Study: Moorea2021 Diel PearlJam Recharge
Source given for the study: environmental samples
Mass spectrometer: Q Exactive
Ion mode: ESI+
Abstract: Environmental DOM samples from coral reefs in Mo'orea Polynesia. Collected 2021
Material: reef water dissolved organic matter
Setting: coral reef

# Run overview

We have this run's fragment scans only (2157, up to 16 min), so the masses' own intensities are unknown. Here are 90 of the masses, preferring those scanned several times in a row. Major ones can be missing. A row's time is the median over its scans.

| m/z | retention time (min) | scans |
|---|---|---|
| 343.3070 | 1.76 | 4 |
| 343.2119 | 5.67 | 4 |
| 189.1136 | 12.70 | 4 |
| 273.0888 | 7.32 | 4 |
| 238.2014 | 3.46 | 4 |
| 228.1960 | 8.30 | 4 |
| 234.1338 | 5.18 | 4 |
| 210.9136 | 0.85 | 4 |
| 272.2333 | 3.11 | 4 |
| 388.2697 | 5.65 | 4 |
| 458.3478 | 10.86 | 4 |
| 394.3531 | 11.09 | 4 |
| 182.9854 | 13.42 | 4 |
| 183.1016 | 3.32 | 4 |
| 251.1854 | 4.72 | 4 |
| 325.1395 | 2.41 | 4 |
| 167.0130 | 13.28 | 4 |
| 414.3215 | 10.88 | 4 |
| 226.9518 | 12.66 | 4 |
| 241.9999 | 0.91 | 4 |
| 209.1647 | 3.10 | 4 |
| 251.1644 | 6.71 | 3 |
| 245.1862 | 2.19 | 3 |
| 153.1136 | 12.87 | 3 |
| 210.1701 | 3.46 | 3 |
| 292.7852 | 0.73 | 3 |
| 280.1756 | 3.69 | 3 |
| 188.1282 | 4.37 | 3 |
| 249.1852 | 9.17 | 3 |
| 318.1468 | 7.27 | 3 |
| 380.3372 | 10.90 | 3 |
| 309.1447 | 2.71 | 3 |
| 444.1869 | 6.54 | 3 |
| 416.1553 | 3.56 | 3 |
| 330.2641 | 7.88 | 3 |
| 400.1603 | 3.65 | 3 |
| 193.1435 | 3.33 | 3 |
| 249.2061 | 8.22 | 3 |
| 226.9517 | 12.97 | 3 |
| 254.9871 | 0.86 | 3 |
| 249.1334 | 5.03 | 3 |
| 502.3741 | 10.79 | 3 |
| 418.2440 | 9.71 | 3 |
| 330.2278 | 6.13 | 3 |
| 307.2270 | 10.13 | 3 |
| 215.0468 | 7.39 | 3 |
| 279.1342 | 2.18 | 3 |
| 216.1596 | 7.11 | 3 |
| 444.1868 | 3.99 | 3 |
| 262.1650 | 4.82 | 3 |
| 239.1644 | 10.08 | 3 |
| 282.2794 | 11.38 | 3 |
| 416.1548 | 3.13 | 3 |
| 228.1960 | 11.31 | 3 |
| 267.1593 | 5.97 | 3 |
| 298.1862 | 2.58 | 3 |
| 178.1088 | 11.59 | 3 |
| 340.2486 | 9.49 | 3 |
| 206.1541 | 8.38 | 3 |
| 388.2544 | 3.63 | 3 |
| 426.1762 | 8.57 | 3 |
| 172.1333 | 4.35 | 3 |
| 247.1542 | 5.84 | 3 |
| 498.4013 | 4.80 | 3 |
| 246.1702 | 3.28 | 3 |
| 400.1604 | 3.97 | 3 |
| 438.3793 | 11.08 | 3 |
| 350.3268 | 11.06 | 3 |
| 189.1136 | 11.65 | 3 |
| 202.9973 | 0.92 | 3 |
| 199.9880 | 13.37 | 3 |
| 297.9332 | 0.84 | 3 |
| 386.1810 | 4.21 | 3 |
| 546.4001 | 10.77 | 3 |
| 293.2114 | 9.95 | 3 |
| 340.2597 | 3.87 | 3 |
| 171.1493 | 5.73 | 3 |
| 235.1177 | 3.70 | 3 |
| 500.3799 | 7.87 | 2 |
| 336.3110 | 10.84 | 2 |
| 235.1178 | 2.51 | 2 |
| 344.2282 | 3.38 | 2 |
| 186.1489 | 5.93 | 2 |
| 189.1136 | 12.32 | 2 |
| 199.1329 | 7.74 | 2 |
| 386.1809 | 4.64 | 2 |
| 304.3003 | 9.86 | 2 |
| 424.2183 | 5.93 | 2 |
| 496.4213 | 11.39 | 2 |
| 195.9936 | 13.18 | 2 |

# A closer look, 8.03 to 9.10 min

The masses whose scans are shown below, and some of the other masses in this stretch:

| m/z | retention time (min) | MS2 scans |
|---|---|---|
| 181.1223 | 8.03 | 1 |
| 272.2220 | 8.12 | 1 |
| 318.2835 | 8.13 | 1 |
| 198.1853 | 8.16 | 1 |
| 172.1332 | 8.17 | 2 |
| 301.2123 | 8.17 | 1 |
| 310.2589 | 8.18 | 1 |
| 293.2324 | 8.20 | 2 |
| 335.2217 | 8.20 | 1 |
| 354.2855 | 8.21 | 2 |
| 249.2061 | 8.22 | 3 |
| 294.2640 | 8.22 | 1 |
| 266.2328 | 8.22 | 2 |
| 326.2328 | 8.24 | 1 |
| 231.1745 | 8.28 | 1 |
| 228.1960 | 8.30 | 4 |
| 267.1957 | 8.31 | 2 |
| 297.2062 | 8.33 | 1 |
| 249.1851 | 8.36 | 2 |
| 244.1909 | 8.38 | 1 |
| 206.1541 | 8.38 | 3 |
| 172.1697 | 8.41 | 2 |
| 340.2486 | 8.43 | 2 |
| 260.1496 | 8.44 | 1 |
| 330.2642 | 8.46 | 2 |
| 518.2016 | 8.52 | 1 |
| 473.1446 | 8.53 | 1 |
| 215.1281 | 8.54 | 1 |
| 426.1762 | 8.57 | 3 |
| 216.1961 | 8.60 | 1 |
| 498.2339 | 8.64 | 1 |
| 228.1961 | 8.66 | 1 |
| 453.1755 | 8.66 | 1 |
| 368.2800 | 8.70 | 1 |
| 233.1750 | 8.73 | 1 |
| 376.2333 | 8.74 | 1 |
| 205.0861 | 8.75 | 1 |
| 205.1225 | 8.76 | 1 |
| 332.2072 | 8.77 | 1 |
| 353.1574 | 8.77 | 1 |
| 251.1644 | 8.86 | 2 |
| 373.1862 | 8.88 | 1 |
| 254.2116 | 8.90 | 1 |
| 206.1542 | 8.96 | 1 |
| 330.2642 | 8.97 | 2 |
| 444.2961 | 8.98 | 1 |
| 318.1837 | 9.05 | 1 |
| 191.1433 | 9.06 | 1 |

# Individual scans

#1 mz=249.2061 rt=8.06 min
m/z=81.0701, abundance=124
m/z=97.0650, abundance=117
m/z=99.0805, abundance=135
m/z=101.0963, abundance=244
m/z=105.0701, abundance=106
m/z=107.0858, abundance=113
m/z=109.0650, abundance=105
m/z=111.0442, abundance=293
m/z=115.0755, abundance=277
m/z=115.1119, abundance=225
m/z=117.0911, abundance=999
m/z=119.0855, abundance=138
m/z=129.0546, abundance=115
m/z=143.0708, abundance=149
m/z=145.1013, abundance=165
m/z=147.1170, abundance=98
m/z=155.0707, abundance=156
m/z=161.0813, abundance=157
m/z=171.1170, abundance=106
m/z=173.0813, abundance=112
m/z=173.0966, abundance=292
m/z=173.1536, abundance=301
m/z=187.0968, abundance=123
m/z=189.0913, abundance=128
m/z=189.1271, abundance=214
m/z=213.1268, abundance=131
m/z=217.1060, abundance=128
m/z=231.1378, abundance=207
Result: Likely formula C13H28O4 ([M+H]+, ion C13H29O4+). Class: Organooxygen compounds.
Fragment ions: 173.1536: C10H21O2+ (loss of C3H8O2); 147.1170: C11H15+; 119.0855: C9H11+; 117.0911: C6H13O2+; 115.1119: C7H15O+; 115.0755: C6H11O2+; 109.0650: C7H9O+; 107.0858: C8H11+; 105.0701: C8H9+; 101.0963: C6H13O+; 99.0805: C6H11O+; 97.0650: C6H9O+; 81.0701: C6H9+

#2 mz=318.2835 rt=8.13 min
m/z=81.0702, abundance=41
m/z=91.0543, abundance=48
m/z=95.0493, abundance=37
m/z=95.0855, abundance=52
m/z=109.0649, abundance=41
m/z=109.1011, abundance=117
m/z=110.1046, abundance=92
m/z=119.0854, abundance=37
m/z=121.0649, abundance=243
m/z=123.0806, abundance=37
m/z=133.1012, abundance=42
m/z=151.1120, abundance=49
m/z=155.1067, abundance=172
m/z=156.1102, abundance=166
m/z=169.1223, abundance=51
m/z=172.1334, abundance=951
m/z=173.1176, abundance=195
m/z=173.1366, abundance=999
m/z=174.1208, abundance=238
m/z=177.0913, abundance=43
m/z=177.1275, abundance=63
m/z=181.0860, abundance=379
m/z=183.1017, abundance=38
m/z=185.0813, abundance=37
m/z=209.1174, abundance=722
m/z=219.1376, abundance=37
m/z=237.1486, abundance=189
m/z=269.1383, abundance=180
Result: Fragments with one fitting formula: 109.1011 C8H13+, 95.0855 C7H11+.

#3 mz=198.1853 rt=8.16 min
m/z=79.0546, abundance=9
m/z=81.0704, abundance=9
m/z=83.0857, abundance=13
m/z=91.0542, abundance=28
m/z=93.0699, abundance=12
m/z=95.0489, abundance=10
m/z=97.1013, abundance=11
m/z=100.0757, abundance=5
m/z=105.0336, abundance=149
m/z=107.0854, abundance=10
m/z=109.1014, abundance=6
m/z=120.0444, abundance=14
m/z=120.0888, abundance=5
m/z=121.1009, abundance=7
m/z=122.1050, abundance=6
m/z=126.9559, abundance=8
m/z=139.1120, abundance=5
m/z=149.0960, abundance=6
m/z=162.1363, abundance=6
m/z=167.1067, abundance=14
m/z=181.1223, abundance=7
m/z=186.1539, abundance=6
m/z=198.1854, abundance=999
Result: Composition C12H24NO+; not identified further.

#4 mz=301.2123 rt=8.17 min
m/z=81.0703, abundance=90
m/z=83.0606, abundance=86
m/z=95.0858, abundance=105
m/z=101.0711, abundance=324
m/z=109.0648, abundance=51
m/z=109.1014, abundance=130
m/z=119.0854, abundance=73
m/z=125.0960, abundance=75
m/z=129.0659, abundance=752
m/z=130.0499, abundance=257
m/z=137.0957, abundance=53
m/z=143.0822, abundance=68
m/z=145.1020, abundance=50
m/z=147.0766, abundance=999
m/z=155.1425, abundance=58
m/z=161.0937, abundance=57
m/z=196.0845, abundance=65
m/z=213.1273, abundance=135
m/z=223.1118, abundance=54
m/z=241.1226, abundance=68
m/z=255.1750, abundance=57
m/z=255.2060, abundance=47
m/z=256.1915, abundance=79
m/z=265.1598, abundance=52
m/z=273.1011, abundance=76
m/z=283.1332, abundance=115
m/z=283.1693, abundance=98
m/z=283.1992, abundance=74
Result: [M+H]+ of C15H28N2O4; probably Gln-C10:0, CCCCCCCCCC(=O)NC(CCC(N)=O)C(=O)O or a near isomer. Class: Carboxylic acids and derivatives.
Fragment ions: 256.1915: C14H26NO3+ (loss of CH3NO); 155.1425: C10H19O+; 147.0766: C5H11N2O3+; 145.1020: C11H13+; 143.0822: C6H11N2O2+; 137.0957: C9H13O+; 130.0499: C5H8NO3+; 129.0659: C5H9N2O2+; 125.0960: C8H13O+; 119.0854: C9H11+; 109.1014: C8H13+; 109.0648: C7H9O+; 101.0711: C4H9N2O+; 95.0858: C7H11+; 83.0606: C4H7N2+; 81.0703: C6H9+
Candidates for C15H28N2O4 [M+H]+, with the chance of each: Gln-C10:0, CCCCCCCCCC(=O)NC(CCC(N)=O)C(=O)O (50%); 2-amino-5-(decanoylamino)-5-oxopentanoic acid, CCCCCCCCCC(=O)NC(=O)CCC(N)C(=O)O (3%); 2-(decanoylamino)-4-formamidobutanoic acid, CCCCCCCCCC(=O)NC(CCNC=O)C(=O)O (3%); [(2S)-2,5-diamino-5-oxopentanoyl] decanoate, CCCCCCCCCC(=O)OC(=O)C(N)CCC(N)=O (3%); none of these (41%)

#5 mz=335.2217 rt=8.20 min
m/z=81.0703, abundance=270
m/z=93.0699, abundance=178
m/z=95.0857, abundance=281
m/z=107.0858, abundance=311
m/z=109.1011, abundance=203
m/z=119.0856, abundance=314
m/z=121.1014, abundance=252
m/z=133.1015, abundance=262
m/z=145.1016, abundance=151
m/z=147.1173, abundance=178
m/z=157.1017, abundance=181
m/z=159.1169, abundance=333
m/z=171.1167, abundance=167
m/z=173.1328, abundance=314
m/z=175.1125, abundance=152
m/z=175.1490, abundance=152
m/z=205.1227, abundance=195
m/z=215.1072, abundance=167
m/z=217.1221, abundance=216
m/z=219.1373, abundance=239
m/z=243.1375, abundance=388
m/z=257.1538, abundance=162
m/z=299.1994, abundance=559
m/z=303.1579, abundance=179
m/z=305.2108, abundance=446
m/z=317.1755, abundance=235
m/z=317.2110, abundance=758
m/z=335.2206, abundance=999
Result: Likely formula C20H30O4 ([M+H]+, ion C20H31O4+).
Fragment ions: 335.2206: C20H31O4+ (precursor); 317.2110: C20H29O3+ (loss of H2O); 305.2108: C19H29O3+ (loss of CH2O); 257.1538: C17H21O2+; 219.1373: C14H19O2+; 217.1221: C14H17O2+; 205.1227: C13H17O2+; 175.1490: C13H19+; 175.1125: C12H15O+; 173.1328: C13H17+; 171.1167: C13H15+; 159.1169: C12H15+; 157.1017: C12H13+; 147.1173: C11H15+; 145.1016: C11H13+; 133.1015: C10H13+; 121.1014: C9H13+; 119.0856: C9H11+; 109.1011: C8H13+; 107.0858: C8H11+; 95.0857: C7H11+; 93.0699: C7H9+; 81.0703: C6H9+

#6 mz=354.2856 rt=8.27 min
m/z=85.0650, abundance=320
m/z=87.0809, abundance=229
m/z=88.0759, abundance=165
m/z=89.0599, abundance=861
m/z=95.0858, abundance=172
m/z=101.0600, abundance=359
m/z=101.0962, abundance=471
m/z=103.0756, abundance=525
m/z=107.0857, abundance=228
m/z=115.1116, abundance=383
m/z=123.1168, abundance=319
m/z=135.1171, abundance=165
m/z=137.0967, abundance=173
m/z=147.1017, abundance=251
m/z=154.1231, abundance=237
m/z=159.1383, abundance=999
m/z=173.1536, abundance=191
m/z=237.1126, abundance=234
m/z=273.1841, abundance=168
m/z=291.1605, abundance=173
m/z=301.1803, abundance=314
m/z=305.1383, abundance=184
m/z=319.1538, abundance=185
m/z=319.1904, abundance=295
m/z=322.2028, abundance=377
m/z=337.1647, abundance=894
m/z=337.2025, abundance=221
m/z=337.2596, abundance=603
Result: Precursor loses NH3 to 337.2596. Fragments with one fitting formula: 154.1231 C9H16NO+, 147.1017 C7H15O3+, 137.0967 C9H13O+, 135.1171 C10H15+, 123.1168 C9H15+, 115.1116 C7H15O+, 107.0857 C8H11+, 103.0756 C5H11O2+, 101.0962 C6H13O+, 101.0600 C5H9O2+, 95.0858 C7H11+, 89.0599 C4H9O2+, 88.0759 C4H10NO+, 87.0809 C5H11O+, 85.0650 C5H9O+. Possible markers: 89.0599 (polyethylene glycol unit).

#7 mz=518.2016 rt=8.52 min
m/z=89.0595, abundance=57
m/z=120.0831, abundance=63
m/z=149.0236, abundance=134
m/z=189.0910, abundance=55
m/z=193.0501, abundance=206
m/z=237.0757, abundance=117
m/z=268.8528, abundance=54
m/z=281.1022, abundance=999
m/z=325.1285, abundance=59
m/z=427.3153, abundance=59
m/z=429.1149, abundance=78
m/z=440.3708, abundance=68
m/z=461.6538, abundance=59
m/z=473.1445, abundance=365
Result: Formula candidates: C26H32NO10+, score 0.24. Precursor loses C2H7N to 473.1445. Fragments with one fitting formula: 89.0595 C4H9O2+.

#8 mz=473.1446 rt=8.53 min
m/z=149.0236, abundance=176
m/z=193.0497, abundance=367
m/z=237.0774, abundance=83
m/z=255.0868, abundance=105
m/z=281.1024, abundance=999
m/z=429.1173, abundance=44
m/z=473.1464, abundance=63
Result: Likely formula C24H24O10 ([M+H]+, ion C24H25O10+).
Fragment ions: 473.1464: C24H25O10+ (precursor); 429.1173: C22H21O9+ (loss of C2H4O); 281.1024: C14H17O6+; 255.0868: C12H15O6+; 193.0497: C10H9O4+; 149.0236: C8H5O3+
Candidates for C24H24O10 [M+H]+, with the chance of each: O=C1OCCOCCOC(=O)c2ccc(cc2)C(=O)OCCOCCOC(=O)c2ccc1cc2 (18%); O=C1OCCOCCOC(=O)c2ccccc2C(=O)OCCOCCOC(=O)c2ccccc21 (18%); O=C1OCCOCCOC(=O)c2cccc(c2)C(=O)OCCOCCOC(=O)c2cccc1c2 (5%); none of these (59%)

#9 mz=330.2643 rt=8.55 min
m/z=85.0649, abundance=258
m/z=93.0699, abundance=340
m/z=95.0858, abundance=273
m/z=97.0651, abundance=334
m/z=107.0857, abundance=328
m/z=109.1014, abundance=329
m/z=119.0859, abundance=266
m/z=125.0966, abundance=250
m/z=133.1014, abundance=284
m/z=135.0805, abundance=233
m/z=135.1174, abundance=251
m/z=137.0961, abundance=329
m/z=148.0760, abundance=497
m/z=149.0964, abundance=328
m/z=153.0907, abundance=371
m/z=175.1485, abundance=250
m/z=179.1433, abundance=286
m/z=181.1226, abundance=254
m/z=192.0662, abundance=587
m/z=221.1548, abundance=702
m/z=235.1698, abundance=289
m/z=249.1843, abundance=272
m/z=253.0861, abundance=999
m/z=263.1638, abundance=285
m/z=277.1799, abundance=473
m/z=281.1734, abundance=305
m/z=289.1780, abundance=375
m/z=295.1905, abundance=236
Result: Tentative composition C18H36NO4+.
Fragment ions: 249.1843: C16H25O2+; 235.1698: C15H23O2+; 181.1226: C11H17O2+; 179.1433: C12H19O+; 175.1485: C13H19+; 153.0907: C9H13O2+; 149.0964: C10H13O+; 137.0961: C9H13O+; 135.1174: C10H15+; 135.0805: C9H11O+; 133.1014: C10H13+; 125.0966: C8H13O+; 119.0859: C9H11+; 109.1014: C8H13+; 107.0857: C8H11+; 97.0651: C6H9O+; 95.0858: C7H11+; 93.0699: C7H9+; 85.0649: C5H9O+

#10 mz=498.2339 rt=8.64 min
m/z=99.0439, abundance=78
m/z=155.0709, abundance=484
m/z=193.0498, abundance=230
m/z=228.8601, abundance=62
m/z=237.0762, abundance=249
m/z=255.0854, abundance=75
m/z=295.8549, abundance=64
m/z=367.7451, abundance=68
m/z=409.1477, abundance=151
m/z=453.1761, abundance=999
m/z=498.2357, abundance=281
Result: Formula candidates: C24H36NO10+, score 0.73. Under C24H36NO10+: peaks explained: 453.1761 C22H29O10+, 237.0762 C12H13O5+, 193.0498 C10H9O4+, 155.0709 C8H11O3+, 99.0439 C5H7O2+. Precursor loses C2H7N to 453.1761.

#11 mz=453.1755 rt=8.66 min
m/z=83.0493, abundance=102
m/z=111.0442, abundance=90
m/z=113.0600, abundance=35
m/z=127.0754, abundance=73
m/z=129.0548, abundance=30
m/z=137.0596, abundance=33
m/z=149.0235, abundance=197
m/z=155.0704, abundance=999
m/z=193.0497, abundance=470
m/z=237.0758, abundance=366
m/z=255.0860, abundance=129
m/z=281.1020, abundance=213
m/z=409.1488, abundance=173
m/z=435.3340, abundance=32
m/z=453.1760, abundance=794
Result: Tentatively O=C1CCCCC(=O)OCCOCCOC(=O)c2cccc(c2)C(=O)OCCOCCO1 or a related isomer (C22H28O10, [M+H]+). Class: Carboxylic acids and derivatives.
Fragment ions: 453.1760: C22H29O10+ (precursor); 409.1488: C20H25O9+ (loss of C2H4O); 281.1020: C14H17O6+; 255.0860: C12H15O6+; 237.0758: C12H13O5+; 193.0497: C10H9O4+; 155.0704: C8H11O3+; 149.0235: C8H5O3+; 127.0754: C7H11O2+; 111.0442: C6H7O2+; 83.0493: C5H7O+

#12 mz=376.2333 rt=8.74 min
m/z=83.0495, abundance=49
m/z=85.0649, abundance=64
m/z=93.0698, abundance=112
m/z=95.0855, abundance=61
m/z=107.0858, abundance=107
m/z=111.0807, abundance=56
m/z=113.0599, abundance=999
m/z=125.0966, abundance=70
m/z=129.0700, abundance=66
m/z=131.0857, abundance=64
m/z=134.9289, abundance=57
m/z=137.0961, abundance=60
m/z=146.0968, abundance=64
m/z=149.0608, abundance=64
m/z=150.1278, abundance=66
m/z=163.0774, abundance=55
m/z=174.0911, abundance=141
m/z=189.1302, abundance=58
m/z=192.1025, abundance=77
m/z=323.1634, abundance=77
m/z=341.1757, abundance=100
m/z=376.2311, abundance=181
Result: Formula candidates: C18H34NO7+, score 0.52. Under C18H34NO7+: fragments: 192.1025 C11H14NO2+, 174.0911 C11H12NO+, 150.1278 C10H16N+, 149.0608 C9H9O2+, 137.0961 C9H13O+, 131.0857 C10H11+, 129.0700 C10H9+, 125.0966 C8H13O+, 113.0599 C6H9O2+, 111.0807 C7H11O+, 107.0858 C8H11+, 95.0855 C7H11+, 93.0698 C7H9+, 85.0649 C5H9O+, 83.0495 C5H7O+.

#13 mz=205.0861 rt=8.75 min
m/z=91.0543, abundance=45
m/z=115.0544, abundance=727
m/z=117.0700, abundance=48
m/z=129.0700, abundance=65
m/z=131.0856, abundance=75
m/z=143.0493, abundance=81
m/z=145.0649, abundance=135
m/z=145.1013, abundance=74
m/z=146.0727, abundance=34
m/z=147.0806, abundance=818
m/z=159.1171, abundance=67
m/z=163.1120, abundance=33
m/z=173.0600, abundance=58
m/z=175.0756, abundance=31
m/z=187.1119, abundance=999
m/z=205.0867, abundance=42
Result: Composition C12H13O3+; not identified further.
Fragment ions: 205.0867: C12H13O3+ (precursor); 173.0600: C11H9O2+ (loss of CH4O); 147.0806: C10H11O+ (loss of C2H2O2); 145.0649: C10H9O+ (loss of C2H4O2); 143.0493: C10H7O+ (loss of C2H6O2); 131.0856: C10H11+ (loss of C2H2O3); 129.0700: C10H9+ (loss of C2H4O3); 117.0700: C9H9+ (loss of C3H4O3); 115.0544: C9H7+ (loss of C3H6O3); 91.0543: C7H7+

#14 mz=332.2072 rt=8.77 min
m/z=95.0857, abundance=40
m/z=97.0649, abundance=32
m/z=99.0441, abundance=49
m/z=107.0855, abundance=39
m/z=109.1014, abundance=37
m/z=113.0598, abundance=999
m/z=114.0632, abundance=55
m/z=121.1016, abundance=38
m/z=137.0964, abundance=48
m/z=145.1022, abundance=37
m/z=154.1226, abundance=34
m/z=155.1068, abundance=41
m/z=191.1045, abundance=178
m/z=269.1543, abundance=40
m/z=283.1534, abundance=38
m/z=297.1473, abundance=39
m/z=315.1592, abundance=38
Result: Tentative composition C16H30NO6+. This scan alone may not settle the call.
Fragment ions: 155.1068: C9H15O2+; 137.0964: C9H13O+; 113.0598: C6H9O2+; 99.0441: C5H7O2+

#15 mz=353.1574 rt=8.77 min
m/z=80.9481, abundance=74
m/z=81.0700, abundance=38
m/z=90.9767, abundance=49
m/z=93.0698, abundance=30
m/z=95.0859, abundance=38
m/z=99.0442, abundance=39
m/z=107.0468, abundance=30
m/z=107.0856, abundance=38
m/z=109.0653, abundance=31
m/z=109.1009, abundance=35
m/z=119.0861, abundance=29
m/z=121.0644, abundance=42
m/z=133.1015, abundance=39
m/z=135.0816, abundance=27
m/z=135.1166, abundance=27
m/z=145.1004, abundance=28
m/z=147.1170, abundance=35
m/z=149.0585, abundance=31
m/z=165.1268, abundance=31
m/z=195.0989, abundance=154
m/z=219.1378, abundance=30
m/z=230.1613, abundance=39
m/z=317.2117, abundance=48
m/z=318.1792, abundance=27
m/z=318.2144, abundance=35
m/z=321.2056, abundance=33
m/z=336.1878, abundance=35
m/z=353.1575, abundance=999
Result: Tentative composition C16H26NaO7+.
Fragment ions: 353.1575: C16H26NaO7+ (precursor); 219.1378: C14H19O2+; 195.0989: C9H16NaO3+; 165.1268: C11H17O+; 147.1170: C11H15+; 135.1166: C10H15+; 135.0816: C9H11O+; 133.1015: C10H13+; 121.0644: C8H9O+; 119.0861: C9H11+; 109.1009: C8H13+; 109.0653: C7H9O+; 107.0856: C8H11+; 107.0468: C5H8NaO+; 99.0442: C5H7O2+; 95.0859: C7H11+; 93.0698: C7H9+; 81.0700: C6H9+

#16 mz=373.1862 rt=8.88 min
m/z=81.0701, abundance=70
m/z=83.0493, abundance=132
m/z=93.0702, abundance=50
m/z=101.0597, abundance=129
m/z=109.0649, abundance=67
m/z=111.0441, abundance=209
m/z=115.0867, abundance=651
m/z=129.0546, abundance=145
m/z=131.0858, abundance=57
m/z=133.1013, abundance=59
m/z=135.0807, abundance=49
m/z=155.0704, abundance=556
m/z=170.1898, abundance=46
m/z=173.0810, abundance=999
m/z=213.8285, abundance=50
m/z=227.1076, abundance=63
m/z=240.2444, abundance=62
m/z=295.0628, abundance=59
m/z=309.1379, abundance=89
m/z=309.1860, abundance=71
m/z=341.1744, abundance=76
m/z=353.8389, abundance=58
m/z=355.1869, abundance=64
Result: Fragments with one fitting formula: 173.0810 C8H13O4+, 155.0704 C8H11O3+, 133.1013 C10H13+, 131.0858 C10H11+, 129.0546 C6H9O3+, 115.0867 C5H11N2O+, 111.0441 C6H7O2+, 109.0649 C7H9O+, 101.0597 C5H9O2+, 83.0493 C5H7O+, 81.0701 C6H9+.

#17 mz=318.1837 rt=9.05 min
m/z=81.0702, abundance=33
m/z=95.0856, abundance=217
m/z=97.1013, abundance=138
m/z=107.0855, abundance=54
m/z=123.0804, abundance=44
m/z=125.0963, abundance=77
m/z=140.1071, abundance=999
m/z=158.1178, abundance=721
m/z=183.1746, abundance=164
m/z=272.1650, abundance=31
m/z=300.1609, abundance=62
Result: Fragments with one fitting formula: 158.1178 C8H16NO2+, 140.1071 C8H14NO+, 125.0963 C8H13O+, 107.0855 C8H11+, 97.1013 C7H13+, 95.0856 C7H11+.

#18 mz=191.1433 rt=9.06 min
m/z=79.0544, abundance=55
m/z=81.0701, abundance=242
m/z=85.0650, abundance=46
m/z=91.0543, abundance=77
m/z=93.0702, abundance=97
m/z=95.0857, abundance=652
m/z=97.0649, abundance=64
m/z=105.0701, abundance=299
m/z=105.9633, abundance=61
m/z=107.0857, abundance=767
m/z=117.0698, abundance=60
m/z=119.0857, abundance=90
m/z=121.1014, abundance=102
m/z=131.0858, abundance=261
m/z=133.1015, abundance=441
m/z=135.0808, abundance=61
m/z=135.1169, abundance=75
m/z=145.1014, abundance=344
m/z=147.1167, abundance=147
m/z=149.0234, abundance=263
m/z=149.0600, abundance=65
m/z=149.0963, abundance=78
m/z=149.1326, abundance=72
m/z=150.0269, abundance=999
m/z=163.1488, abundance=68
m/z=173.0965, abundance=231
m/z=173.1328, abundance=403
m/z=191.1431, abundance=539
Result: Composition C13H19O+; not identified further.
Fragment ions: 191.1431: C13H19O+ (precursor); 173.1328: C13H17+ (loss of H2O); 163.1488: C12H19+ (loss of CO); 149.1326: C11H17+ (loss of C2H2O); 149.0963: C10H13O+ (loss of C3H6); 147.1167: C11H15+ (loss of C2H4O); 145.1014: C11H13+ (loss of C2H6O); 135.1169: C10H15+ (loss of C3H4O); 135.0808: C9H11O+ (loss of C4H8); 133.1015: C10H13+ (loss of C3H6O); 131.0858: C10H11+ (loss of C3H8O); 121.1014: C9H13+ (loss of C4H6O); 119.0857: C9H11+ (loss of C4H8O); 117.0698: C9H9+ (loss of C4H10O); 107.0857: C8H11+ (loss of C5H8O); 105.0701: C8H9+ (loss of C5H10O); 97.0649: C6H9O+ (loss of C7H10); 95.0857: C7H11+ (loss of C6H8O); 93.0702: C7H9+ (loss of C6H10O); 91.0543: C7H7+; 85.0650: C5H9O+; 81.0701: C6H9+; 79.0544: C6H7+

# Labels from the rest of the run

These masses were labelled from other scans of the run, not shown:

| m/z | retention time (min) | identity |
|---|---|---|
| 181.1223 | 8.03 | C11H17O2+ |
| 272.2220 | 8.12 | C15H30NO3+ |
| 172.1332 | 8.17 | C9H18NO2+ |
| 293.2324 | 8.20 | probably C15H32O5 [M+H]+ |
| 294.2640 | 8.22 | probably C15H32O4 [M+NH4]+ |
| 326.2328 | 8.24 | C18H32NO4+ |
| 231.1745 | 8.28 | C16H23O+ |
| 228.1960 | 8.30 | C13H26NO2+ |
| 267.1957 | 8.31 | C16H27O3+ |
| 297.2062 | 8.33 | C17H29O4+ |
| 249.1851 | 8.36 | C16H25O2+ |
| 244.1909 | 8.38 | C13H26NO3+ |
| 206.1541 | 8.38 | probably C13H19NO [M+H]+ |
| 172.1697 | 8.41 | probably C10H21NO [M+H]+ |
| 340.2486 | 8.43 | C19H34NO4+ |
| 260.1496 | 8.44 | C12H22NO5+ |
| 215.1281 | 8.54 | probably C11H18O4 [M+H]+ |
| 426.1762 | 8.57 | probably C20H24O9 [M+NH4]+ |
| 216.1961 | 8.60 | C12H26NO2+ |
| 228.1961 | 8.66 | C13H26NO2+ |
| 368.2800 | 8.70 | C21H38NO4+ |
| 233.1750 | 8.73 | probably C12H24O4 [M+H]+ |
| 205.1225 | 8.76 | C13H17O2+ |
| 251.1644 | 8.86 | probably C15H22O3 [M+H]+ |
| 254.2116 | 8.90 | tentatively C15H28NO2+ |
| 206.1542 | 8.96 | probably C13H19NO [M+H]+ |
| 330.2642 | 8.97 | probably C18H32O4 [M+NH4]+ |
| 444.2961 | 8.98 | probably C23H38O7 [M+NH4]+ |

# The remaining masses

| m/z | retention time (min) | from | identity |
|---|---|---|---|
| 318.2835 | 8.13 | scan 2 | unknown |
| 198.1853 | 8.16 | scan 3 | probably C12H24NO+ |
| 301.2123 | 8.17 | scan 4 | likely Gln-C10:0 or an isomer, C15H28N2O4 [M+H]+ |
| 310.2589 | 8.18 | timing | probably [M+NH4]+ of the molecule that gives 293.2324 (C15H32O5) |
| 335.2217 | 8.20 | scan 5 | probably C20H30O4 [M+H]+ |
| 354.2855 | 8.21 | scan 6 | unknown |
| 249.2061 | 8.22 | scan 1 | probably C13H28O4 [M+H]+ |
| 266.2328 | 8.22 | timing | probably [M+NH4]+ of the molecule that gives 249.2061 (C13H28O4) |
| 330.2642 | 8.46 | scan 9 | tentatively C18H36NO4+ |
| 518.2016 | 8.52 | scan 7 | unknown |
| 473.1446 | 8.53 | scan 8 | probably C24H24O10 [M+H]+ |
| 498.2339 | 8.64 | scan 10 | unknown |
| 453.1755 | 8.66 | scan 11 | tentatively O=C1CCCCC(=O)OCCOCCOC(=O)c2cccc(c2)C(=O)OCCOCCO1 or an isomer, C22H28O10 [M+H]+, usually a lab contaminant |
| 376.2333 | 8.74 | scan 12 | unknown |
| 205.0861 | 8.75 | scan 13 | C12H13O3+ |
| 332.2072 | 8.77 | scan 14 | tentatively C16H30NO6+ |
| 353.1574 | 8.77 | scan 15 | tentatively C16H26NaO7+ |
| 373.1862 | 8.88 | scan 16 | unknown |
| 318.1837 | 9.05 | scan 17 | unknown |
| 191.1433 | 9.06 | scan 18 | C13H19O+ |

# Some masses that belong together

- At 8.20 min, 2 masses probably come from one molecule, C15H32O5: 293.2324 [M+H]+ and 310.2589 [M+NH4]+.
- At 8.22 min, 2 masses probably come from one molecule, C13H28O4: 249.2061 [M+H]+ and 266.2328 [M+NH4]+.